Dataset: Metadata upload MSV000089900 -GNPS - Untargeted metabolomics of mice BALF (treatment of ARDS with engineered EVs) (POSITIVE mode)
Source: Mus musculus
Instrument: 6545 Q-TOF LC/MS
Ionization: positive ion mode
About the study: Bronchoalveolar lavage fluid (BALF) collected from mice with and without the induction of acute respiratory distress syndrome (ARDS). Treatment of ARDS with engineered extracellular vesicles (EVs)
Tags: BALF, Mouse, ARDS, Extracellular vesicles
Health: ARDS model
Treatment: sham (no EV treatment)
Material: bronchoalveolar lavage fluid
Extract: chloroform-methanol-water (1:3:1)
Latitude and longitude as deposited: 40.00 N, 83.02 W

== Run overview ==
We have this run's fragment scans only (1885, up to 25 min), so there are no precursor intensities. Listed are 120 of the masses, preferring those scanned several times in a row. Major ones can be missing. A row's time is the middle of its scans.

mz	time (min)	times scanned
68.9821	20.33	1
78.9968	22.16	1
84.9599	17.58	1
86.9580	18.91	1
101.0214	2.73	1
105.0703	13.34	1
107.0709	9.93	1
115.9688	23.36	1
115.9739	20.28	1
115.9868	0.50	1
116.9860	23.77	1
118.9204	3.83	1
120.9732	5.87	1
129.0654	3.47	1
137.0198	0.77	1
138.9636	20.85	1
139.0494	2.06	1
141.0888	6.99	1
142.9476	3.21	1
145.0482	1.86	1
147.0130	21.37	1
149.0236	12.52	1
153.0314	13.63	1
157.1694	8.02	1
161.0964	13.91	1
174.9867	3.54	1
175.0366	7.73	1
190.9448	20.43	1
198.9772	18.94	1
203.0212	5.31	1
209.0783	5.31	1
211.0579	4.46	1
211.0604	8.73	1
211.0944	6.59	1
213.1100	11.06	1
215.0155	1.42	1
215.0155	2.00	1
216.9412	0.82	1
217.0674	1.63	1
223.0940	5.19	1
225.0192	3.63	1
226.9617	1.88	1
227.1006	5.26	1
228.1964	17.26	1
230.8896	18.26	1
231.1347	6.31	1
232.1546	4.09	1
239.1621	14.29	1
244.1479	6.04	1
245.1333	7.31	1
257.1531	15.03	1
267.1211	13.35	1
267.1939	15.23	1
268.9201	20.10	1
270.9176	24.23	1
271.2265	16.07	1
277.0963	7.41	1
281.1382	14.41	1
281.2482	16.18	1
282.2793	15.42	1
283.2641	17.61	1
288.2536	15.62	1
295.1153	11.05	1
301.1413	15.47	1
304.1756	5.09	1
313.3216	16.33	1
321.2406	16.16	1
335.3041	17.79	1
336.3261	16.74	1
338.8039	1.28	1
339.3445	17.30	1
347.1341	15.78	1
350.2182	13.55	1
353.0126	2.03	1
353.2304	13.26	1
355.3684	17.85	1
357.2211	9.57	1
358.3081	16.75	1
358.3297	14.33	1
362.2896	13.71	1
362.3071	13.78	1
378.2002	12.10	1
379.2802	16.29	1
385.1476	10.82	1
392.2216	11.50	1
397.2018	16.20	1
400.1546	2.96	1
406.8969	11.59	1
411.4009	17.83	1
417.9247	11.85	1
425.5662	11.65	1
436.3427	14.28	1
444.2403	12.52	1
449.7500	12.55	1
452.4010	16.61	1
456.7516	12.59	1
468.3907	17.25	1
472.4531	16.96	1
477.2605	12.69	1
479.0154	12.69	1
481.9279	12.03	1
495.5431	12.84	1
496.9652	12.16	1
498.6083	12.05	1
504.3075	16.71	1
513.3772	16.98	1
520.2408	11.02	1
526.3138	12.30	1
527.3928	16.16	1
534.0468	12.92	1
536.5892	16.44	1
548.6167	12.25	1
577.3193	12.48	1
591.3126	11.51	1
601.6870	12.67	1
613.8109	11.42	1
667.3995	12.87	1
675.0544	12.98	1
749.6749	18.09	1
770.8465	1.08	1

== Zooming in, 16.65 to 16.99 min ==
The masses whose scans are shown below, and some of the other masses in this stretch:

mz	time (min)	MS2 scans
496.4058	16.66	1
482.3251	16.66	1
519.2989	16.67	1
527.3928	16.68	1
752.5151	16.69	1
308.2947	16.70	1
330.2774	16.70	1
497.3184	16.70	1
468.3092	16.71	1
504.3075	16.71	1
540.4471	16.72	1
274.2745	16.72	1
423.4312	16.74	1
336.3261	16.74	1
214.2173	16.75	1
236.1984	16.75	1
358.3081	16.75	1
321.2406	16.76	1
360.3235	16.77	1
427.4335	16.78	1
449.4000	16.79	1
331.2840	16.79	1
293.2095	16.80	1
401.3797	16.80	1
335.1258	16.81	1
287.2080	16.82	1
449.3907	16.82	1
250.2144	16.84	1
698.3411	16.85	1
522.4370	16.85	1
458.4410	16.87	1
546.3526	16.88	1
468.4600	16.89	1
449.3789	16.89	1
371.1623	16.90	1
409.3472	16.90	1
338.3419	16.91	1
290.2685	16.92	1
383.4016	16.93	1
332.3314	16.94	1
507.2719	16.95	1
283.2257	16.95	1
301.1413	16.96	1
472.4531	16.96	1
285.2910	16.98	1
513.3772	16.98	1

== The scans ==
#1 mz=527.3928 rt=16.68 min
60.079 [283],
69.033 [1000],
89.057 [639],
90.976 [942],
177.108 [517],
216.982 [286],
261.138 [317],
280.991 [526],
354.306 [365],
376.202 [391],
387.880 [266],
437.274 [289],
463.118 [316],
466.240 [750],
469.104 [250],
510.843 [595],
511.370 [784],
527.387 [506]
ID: Formula: undetermined. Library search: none.

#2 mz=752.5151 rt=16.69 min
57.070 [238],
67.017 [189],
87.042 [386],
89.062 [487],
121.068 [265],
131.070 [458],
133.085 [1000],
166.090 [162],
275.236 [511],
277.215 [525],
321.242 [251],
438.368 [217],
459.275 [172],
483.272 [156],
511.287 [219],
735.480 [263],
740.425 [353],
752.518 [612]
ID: Best ion formula, uncertain: C38H74NO13+. Confidence 0.61.
Fragment ions:
752.518 C38H74NO13+ (precursor)
735.480 C38H71O13+ loss of NH3
459.275 C20H43O11+
321.242 C20H33O3+
277.215 C18H29O2+
275.236 C19H31O+
133.085 C6H13O3+
131.070 C6H11O3+
87.042 C4H7O2+
67.017 C4H3O+
57.070 C4H9+

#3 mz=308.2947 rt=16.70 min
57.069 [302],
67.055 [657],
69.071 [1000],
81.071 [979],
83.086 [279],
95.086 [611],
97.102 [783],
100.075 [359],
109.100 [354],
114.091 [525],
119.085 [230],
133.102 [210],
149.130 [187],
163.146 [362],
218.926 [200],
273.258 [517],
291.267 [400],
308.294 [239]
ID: A weak lead: FA 20:2 amide, C20H37NO, [M+H]+. Confidence 0.56.
Fragment ions:
308.294 C20H38NO+ (precursor)
291.267 C20H35O+ loss of NH3
273.258 C20H33+ loss of H2O + NH3
163.146 C12H19+
133.102 C10H13+
119.085 C9H11+
114.091 C6H12NO+
109.100 C8H13+
100.075 C5H10NO+
97.102 C7H13+
95.086 C7H11+
83.086 C6H11+
81.071 C6H9+
69.071 C5H9+
67.055 C5H7+
57.069 C4H9+

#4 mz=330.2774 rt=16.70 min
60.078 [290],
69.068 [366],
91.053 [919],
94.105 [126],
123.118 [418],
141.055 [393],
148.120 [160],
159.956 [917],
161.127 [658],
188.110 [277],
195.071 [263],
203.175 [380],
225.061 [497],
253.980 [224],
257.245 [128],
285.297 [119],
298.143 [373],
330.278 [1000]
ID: Comes out with scan 3, and the two masses fit one molecule, C20H37NO, as [M+H]+ there and [M+Na]+ here. So this ion is probably C20H37NNaO+.

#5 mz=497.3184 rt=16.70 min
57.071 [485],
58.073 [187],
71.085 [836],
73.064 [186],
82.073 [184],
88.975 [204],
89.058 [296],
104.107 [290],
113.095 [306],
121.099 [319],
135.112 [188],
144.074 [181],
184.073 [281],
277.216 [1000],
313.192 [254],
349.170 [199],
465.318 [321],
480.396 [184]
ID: Formula: undetermined. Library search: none.

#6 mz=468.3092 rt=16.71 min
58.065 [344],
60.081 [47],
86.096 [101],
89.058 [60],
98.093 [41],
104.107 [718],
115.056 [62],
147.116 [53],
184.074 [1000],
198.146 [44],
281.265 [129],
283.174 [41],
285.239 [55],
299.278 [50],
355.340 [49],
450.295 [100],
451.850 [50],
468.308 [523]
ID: LPC 14:0, C22H46NO7P, [M+H]+; lysophosphatidylcholine by its class-specific fragments.
Fragment ions:
468.308 C22H47NO7P+ (precursor)
450.295 C22H45NO6P+ loss of H2O
285.239 C17H33O3+
198.146 C11H20NO2+
147.116 C11H15+
104.107 C5H14NO+
89.058 C4H9O2+
86.096 C5H12N+
60.081 C3H10N+
58.065 C3H8N+

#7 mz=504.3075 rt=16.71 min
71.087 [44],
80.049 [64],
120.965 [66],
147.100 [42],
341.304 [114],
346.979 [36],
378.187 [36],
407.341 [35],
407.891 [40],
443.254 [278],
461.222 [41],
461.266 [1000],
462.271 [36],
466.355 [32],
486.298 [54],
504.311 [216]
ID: Tentative formulas, best first: C27H42N3O6+ 0.13. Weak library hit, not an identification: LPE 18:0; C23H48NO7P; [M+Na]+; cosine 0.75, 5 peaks.

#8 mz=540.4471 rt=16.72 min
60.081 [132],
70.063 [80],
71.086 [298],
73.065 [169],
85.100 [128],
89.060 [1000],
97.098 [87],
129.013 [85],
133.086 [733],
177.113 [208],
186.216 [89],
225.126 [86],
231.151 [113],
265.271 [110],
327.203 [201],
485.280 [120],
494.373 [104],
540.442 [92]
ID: Likely formula C28H58O8 ([M+NH4]+, ion C28H62NO8+). Confidence 0.75.
Possible structures for C28H58O8 [M+NH4]+ (probability):
0.38 CCCCCCCCCCCCCCOCCOCCOCCOCCOCCOCCOCCO
0.10 CCCCCCCOCCOCCOCCOCCOCCOCCOCCOCCCCCCC
0.03 CCCCCCCCOCCOCCOCCOCCOCCOCCOCCOCCCCCC
0.49 something else
Fragment ions:
540.442 C28H62NO8+ (precursor)
327.203 C14H31O8+
85.100 C6H13+
73.065 C4H9O+
71.086 C5H11+

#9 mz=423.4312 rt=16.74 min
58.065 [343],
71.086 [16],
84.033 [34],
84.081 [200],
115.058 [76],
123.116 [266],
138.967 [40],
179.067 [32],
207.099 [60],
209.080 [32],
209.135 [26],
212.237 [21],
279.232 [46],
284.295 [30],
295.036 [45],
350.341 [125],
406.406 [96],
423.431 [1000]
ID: Likely formula C27H54N2O ([M+H]+, ion C27H55N2O+). Confidence 0.83.
Possible structures for C27H54N2O [M+H]+ (probability):
0.38 N-(2,2,6,6-tetramethylpiperidin-4-yl)octadecanamide, CCCCCCCCCCCCCCCCCC(=O)NC1CC(C)(C)NC(C)(C)C1
0.62 something else
Fragment ions:
423.431 C27H55N2O+ (precursor)
406.406 C27H52NO+ loss of NH3
350.341 C23H44NO+ loss of C4H11N
284.295 C18H38NO+
212.237 C14H30N+
123.116 C9H15+
84.081 C5H10N+
71.086 C5H11+
58.065 C3H8N+

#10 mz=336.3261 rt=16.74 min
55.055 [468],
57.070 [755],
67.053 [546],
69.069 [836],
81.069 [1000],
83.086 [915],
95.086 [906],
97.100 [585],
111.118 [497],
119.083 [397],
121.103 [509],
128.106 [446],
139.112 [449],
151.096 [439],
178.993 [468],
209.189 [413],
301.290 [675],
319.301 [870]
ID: A weak lead: FA 22:2 amide, C22H41NO, [M+H]+. Confidence 0.58.
Fragment ions:
319.301 C22H39O+ loss of NH3
301.290 C22H37+ loss of H2O + NH3
209.189 C14H25O+
139.112 C9H15O+
128.106 C7H14NO+
111.118 C8H15+
97.100 C7H13+
95.086 C7H11+
83.086 C6H11+
81.069 C6H9+
69.069 C5H9+
67.053 C5H7+
57.070 C4H9+
55.055 C4H7+

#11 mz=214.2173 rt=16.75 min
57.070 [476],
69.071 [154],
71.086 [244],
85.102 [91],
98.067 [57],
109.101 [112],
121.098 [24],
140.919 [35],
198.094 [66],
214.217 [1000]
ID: Ion formula C13H28NO+; adduct and structure open. Confidence 1.00.
Fragment ions:
214.217 C13H28NO+ (precursor)
109.101 C8H13+
85.102 C6H13+
71.086 C5H11+
69.071 C5H9+
57.070 C4H9+

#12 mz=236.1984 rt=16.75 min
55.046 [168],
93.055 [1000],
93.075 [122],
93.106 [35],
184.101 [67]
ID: Likely formula C13H27NO ([M+Na]+, ion C13H27NNaO+). This ion alone may not settle the call. Confidence 0.92.

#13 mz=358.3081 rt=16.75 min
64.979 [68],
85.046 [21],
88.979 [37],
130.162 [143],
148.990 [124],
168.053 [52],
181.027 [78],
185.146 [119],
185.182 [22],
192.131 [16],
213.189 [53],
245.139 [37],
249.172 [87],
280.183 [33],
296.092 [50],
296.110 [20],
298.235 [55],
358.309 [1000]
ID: Comes out with scan 10, and the two masses fit one molecule, C22H41NO, as [M+H]+ there and [M+Na]+ here. The ion is then C22H41NNaO+.

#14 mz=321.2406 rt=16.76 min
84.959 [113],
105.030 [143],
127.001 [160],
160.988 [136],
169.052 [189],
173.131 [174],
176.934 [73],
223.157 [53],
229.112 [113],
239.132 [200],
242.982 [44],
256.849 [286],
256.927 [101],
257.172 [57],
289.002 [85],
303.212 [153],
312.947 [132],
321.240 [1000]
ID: Best ion formula, uncertain: C18H34NaO3+. This ion alone may not settle the call. Much of the strong signal is not assigned to this ion.

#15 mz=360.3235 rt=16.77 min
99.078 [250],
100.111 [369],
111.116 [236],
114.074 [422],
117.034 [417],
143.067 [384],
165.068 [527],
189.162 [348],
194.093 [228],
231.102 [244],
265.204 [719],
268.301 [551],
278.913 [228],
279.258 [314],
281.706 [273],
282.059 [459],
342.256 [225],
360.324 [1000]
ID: Ion formula C22H43NNaO+; adduct and structure open. This ion alone may not settle the call.

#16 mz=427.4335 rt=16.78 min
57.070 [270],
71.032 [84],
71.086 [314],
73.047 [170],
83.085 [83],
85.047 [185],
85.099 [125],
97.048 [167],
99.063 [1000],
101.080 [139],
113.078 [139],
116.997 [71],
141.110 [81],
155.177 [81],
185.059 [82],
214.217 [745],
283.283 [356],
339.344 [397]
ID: Formula: undetermined. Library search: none.

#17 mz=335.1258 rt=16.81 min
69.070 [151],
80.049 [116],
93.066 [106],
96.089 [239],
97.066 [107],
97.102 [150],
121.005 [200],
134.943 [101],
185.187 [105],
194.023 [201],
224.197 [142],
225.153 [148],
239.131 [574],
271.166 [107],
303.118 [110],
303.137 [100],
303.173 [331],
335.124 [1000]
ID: Formula: undetermined. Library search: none.

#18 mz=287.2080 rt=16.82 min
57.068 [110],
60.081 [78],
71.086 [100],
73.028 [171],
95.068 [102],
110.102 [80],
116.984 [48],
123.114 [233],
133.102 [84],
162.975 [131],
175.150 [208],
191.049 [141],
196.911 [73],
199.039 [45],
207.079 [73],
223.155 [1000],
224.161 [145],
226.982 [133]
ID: Formula: undetermined. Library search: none.

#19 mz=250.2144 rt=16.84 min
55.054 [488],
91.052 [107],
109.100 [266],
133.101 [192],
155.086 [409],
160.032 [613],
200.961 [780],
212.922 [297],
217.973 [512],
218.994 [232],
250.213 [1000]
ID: Ion formula C14H29NNaO+; adduct and structure open. This ion alone may not settle the call. Much of the strong signal is not assigned to this ion.

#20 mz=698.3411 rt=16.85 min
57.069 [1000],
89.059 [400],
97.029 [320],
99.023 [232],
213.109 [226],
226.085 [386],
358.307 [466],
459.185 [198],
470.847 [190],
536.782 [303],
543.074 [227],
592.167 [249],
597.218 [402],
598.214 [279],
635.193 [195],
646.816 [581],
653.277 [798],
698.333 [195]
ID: Precursor loses C2H7N to 653.277. Formula: undetermined. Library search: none.

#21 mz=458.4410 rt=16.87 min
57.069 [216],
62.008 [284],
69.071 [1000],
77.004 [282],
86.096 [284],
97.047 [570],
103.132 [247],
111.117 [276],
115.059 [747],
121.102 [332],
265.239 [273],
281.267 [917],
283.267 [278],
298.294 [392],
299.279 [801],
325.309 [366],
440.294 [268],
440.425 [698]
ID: Formula: undetermined. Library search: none.

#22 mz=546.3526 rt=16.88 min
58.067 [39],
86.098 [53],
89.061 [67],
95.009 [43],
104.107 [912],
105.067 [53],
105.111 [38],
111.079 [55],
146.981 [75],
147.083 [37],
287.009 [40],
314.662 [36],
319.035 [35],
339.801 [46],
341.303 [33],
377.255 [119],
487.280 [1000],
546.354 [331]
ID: Tentative: LPC 18:0 (C26H54NO7P, [M+Na]+).
Fragment ions:
546.354 C26H54NNaO7P+ (precursor)
487.280 C23H45NaO7P+ loss of C3H9N
341.303 C21H41O3+
146.981 C2H5NaO4P+
104.107 C5H14NO+

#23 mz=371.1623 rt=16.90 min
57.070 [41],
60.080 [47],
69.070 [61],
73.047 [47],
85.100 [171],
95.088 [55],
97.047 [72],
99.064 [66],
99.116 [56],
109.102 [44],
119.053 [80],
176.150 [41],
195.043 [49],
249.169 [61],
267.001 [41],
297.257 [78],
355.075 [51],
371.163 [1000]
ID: Formula: undetermined. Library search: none.

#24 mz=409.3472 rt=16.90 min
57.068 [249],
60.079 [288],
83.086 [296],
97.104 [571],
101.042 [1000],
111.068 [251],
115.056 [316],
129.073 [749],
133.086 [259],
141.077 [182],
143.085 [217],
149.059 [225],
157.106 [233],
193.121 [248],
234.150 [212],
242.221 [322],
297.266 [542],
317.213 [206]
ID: Formula: undetermined. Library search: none.

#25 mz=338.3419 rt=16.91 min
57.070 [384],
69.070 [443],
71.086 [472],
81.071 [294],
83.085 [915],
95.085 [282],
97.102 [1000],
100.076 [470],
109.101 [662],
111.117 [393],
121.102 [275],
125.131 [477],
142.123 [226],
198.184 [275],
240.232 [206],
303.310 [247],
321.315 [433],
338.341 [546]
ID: C22H43NO, seen as [M+H]+: FA 22:1 amide. Double-bond position and branching are not determined.
Fragment ions:
338.341 C22H44NO+ (precursor)
321.315 C22H41O+ loss of NH3
240.232 C15H30NO+ loss of C7H14
198.184 C12H24NO+
142.123 C8H16NO+
125.131 C9H17+
121.102 C9H13+
111.117 C8H15+
109.101 C8H13+
100.076 C5H10NO+
97.102 C7H13+
95.085 C7H11+
83.085 C6H11+
81.071 C6H9+
71.086 C5H11+
69.070 C5H9+
57.070 C4H9+

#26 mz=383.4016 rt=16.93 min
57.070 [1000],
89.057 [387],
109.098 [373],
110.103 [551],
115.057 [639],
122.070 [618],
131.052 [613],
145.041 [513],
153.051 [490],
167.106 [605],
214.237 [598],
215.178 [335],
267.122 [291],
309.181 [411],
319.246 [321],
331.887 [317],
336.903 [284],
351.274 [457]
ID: Formula: undetermined. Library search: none.

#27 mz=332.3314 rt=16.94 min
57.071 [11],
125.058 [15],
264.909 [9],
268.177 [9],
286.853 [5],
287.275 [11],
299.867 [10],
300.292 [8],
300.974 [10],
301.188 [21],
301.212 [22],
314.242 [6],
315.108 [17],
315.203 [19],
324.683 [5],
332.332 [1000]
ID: Ion formula C23H42N+; adduct and structure open. A better scan would help confirm this.

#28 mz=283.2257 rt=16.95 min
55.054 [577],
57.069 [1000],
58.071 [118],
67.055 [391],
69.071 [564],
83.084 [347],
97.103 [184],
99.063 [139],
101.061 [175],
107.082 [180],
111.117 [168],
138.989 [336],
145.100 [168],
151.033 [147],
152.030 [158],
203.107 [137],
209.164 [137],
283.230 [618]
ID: Ion formula C17H31O3+; adduct and structure open. Confidence 0.93.
Fragment ions:
145.100 C11H13+
111.117 C8H15+
101.061 C5H9O2+
97.103 C7H13+
83.084 C6H11+
69.071 C5H9+
67.055 C5H7+
57.069 C4H9+
55.054 C4H7+

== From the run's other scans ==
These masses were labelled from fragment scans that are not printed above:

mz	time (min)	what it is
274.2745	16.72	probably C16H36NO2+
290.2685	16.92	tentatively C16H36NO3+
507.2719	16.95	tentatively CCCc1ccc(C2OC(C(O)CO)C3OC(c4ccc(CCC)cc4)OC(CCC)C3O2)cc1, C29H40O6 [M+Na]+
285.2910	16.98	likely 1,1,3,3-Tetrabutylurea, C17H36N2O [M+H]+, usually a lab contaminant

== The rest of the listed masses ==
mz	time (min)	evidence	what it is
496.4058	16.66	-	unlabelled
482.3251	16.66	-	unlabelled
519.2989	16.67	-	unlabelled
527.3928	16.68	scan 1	unlabelled
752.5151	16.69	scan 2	tentatively C38H74NO13+
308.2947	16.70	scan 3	tentatively FA 20:2 amide, C20H37NO [M+H]+
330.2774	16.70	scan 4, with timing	probably [M+Na]+ of the molecule that gives 308.2947 (tentatively FA 20:2 amide)
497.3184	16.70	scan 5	unlabelled
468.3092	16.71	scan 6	LPC 14:0, C22H46NO7P [M+H]+
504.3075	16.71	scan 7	unlabelled
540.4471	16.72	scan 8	probably C28H58O8 [M+NH4]+
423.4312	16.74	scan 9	probably C27H54N2O [M+H]+
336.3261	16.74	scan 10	tentatively FA 22:2 amide, C22H41NO [M+H]+, usually a lab contaminant
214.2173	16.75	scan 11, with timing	probably [M+H]+ of the molecule that gives 236.1984 (C13H27NO)
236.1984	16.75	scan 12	probably C13H27NO [M+Na]+
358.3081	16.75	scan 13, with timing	probably [M+Na]+ of the molecule that gives 336.3261 (tentatively FA 22:2 amide), usually a lab contaminant
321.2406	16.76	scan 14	tentatively C18H34NaO3+ (the spectrum may be mixed)
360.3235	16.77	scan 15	probably C22H43NNaO+
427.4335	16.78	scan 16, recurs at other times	unlabelled (perhaps background, or a peak's tail)
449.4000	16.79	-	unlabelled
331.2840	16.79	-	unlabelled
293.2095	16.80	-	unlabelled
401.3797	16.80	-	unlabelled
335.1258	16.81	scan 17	unlabelled
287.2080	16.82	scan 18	unlabelled
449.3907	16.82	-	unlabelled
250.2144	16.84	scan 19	probably C14H29NNaO+ (the spectrum may be mixed)
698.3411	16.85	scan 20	unlabelled
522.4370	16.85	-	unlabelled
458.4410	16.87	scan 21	unlabelled
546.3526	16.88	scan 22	tentatively LPC 18:0 or an isomer, C26H54NO7P [M+Na]+
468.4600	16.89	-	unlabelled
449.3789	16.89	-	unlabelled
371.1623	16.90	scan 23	unlabelled
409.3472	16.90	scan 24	unlabelled
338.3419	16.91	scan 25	putatively FA 22:1 amide, C22H43NO [M+H]+, usually a lab contaminant
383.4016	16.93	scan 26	unlabelled
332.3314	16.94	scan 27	probably C23H42N+
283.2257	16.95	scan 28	C17H31O3+
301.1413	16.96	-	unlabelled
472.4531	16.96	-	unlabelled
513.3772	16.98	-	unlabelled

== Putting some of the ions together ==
- At 16.70 min, 2 masses probably come from one molecule, tentatively FA 20:2 amide (C20H37NO): 308.2947 [M+H]+ and 330.2774 [M+Na]+.
- At 16.74 min, 2 masses probably come from one molecule, tentatively FA 22:2 amide (C22H41NO), usually a lab contaminant: 336.3261 [M+H]+ and 358.3081 [M+Na]+.
- At 16.75 min, 2 masses probably come from one molecule, C13H27NO: 236.1984 [M+Na]+ and 214.2173 [M+H]+.